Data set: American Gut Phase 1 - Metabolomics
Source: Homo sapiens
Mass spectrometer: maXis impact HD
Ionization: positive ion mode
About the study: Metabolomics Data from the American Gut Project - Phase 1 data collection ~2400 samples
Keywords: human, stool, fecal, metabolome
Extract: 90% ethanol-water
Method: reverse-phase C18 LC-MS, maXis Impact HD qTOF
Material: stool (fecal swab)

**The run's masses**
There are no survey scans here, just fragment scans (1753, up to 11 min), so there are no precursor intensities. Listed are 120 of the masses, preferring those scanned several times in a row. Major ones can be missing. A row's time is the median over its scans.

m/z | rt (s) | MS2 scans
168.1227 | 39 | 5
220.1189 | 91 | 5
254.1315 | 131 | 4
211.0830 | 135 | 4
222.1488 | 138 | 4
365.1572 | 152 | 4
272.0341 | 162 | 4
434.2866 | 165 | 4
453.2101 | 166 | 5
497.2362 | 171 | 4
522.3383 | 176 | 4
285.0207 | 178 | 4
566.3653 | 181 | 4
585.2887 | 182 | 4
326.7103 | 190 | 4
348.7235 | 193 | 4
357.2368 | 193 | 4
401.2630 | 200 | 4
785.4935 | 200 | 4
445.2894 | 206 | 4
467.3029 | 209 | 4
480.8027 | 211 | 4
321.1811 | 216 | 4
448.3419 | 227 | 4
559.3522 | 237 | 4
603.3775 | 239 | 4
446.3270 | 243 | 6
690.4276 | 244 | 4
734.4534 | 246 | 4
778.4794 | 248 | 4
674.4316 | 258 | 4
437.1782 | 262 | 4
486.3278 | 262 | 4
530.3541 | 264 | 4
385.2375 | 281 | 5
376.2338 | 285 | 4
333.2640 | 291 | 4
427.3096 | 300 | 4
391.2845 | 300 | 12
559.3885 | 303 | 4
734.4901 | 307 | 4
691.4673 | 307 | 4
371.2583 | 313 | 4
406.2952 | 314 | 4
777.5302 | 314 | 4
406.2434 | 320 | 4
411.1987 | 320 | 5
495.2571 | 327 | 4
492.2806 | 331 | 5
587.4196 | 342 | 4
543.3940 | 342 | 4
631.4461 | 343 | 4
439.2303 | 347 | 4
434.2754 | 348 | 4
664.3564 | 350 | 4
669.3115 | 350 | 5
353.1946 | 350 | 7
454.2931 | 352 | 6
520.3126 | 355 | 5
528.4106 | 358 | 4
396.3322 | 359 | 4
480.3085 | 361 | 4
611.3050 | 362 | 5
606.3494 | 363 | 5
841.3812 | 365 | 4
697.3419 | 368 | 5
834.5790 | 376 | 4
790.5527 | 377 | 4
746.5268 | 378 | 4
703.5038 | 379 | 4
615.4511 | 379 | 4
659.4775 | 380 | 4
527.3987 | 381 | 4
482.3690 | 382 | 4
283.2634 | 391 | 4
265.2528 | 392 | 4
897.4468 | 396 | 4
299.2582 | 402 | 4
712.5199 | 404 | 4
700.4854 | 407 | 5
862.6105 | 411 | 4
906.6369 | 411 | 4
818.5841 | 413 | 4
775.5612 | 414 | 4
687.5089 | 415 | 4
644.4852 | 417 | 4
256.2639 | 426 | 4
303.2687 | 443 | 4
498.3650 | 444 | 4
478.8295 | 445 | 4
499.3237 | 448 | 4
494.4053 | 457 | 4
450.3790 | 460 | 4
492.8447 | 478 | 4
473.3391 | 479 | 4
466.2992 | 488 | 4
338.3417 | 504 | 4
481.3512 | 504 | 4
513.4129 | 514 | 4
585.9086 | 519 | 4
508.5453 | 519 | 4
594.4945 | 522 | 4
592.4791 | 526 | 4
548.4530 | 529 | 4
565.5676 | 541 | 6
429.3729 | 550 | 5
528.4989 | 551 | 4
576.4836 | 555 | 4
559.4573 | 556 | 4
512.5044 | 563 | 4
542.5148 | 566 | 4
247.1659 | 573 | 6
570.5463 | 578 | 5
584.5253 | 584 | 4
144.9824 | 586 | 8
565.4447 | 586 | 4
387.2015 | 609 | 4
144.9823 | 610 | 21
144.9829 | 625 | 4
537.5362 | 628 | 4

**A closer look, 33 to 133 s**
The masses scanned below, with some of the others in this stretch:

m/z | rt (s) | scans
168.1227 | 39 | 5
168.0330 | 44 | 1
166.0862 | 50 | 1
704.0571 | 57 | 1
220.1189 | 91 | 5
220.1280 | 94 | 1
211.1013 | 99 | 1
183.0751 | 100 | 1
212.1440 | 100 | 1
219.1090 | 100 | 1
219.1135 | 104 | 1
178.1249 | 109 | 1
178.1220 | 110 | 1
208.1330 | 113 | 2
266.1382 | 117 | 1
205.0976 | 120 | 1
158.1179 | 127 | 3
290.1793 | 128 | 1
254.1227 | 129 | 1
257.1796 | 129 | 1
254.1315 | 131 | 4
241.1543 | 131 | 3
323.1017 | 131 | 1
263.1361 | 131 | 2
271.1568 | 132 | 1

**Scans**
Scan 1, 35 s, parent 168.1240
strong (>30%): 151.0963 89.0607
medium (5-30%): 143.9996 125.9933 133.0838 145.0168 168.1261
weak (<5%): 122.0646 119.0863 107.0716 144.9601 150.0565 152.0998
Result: [M+NH4]+ of C6H14O4, probably Triethylene glycol, OCCOCCOCCO. A better scan would help confirm this.
Candidates for C6H14O4 [M+NH4]+, with the chance of each: Triethylene glycol, OCCOCCOCCO: 0.72; not listed: 0.28
Peak formulas, by exact mass: 151.0963 C6H15O4+ (loss of NH3)

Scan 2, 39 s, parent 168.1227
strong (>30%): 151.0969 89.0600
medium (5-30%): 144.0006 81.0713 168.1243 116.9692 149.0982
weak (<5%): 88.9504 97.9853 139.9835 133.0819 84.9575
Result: [M+NH4]+ of C6H14O4, probably Triethylene glycol, OCCOCCOCCO. A better scan would help confirm this.
Candidates for C6H14O4 [M+NH4]+, with the chance of each: Triethylene glycol, OCCOCCOCCO: 0.74; not listed: 0.26
Peak formulas, by exact mass: 168.1243 C6H18NO4+ (precursor); 151.0969 C6H15O4+ (loss of NH3); 89.0600 C4H9O2+

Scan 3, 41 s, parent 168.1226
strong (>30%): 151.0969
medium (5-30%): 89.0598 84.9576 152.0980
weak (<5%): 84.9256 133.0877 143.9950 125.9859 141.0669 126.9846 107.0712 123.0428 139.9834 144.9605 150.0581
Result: [M+NH4]+ of C6H14O4; best candidate, uncertain: Triethylene glycol, OCCOCCOCCO. A better scan would help confirm this.
Candidates for C6H14O4 [M+NH4]+, with the chance of each: Triethylene glycol, OCCOCCOCCO: 0.70; not listed: 0.30
Peak formulas, by exact mass: 151.0969 C6H15O4+ (loss of NH3); 89.0598 C4H9O2+

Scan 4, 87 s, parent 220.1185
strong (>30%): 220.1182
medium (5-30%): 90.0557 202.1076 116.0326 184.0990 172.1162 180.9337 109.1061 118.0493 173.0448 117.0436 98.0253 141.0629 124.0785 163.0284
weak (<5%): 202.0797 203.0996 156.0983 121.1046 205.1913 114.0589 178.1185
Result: [M+H]+ of C9H17NO5; best candidate, uncertain: pantothenic acid, CC(C)(CO)C(O)C(=O)NCCC(=O)O.

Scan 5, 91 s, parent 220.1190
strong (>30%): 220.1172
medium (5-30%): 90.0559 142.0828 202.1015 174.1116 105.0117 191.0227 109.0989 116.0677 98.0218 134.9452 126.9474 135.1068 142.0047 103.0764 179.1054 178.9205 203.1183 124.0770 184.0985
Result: The ion is C9H18NO5+. A better scan would help confirm this.

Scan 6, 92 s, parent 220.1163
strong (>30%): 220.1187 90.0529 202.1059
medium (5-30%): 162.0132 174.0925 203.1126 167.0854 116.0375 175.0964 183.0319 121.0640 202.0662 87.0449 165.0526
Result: Best ion formula, uncertain: C9H18NO5+. A better scan would help confirm this.

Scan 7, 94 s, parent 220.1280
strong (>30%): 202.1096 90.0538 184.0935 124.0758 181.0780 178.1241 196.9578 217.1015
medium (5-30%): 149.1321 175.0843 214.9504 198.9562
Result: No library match. No confident formula. Fragments with one fitting formula: 149.1321 C11H17+.

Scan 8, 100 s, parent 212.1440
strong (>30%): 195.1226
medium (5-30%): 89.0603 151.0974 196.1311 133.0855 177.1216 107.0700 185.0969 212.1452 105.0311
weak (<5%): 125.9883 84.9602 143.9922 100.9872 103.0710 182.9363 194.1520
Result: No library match. No confident formula.

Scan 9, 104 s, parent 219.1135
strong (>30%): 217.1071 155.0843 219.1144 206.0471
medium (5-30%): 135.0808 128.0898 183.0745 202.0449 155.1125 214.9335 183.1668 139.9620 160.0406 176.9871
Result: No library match. No confident formula. Neutral losses: C3H9N to 160.0406. Fragments with one fitting formula: 135.0808 C9H11O+.

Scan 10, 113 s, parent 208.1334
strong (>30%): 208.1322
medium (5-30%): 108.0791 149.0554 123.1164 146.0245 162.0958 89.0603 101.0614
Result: Best ion formula, uncertain: C12H18NO2+.

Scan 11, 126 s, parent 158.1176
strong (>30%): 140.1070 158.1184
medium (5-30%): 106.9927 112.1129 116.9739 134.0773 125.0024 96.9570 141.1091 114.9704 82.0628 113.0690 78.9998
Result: Ion C8H16NO2+, likely [M+H]+ of C8H15NO2; structure open. A better scan would help confirm this.
Candidates for C8H15NO2 [M+H]+, with the chance of each: 1-[(2S)-2-hydroxypropyl]piperidin-2-one, CC(O)CN1CCCCC1=O: 0.23; not listed: 0.77
Peak formulas, by exact mass: 158.1184 C8H16NO2+ (precursor); 140.1070 C8H14NO+ (loss of H2O)

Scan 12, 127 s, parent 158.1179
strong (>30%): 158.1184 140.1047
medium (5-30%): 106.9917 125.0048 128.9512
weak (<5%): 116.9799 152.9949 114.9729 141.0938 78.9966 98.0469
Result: The ion is C8H16NO2+. A better scan would help confirm this.

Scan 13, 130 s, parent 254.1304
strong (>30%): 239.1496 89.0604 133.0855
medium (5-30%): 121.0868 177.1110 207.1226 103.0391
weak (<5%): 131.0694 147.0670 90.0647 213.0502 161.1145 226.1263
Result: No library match. No confident formula.

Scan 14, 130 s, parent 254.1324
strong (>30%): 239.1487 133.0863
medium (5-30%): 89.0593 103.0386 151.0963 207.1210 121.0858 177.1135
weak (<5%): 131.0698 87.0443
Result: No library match. No confident formula. Fragments with one fitting formula: 103.0386 C4H7O3+, 89.0593 C4H9O2+. Possible markers: 89.0593 (polyethylene glycol unit).

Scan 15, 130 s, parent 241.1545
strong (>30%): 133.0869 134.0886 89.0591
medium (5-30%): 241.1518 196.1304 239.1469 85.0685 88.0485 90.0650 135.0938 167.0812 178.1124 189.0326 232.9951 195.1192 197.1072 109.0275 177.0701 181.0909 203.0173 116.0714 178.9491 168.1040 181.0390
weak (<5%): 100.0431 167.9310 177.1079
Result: Best ion formula, uncertain: C12H21N2O3+.

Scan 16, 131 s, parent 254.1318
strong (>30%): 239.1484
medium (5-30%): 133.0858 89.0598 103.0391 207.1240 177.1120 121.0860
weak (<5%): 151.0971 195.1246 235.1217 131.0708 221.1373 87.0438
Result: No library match. No confident formula.

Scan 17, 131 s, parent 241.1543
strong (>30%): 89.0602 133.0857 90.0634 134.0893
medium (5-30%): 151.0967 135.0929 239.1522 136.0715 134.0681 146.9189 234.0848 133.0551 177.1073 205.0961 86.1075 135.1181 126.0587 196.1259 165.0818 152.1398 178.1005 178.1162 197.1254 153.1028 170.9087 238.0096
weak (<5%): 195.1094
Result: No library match. No confident formula. Fragments with one fitting formula: 153.1028 C8H13N2O+, 89.0602 C4H9O2+. Possible markers: 89.0602 (polyethylene glycol unit).

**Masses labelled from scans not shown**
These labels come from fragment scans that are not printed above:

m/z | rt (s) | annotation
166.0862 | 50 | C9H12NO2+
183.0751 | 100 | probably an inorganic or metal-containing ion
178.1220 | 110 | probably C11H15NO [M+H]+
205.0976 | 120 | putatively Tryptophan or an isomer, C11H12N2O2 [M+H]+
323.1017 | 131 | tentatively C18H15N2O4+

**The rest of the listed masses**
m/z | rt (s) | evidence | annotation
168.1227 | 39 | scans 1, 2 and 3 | likely Triethylene glycol, C6H14O4 [M+NH4]+, usually a lab contaminant
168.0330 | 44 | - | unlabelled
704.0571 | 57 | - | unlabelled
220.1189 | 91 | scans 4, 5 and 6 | tentatively pantothenic acid, C9H17NO5 [M+H]+
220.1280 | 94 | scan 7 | unlabelled
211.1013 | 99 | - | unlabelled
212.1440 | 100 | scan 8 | unlabelled
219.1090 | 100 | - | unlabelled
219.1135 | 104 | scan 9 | unlabelled
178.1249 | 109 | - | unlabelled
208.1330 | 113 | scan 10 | tentatively C12H18NO2+
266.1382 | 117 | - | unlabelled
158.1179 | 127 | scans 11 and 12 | probably C8H15NO2 [M+H]+
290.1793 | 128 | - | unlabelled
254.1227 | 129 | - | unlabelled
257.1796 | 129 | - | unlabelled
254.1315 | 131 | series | likely an ethoxylated polymer, one of a series 44.026 Da apart in neutral mass
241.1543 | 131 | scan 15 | tentatively C12H21N2O3+
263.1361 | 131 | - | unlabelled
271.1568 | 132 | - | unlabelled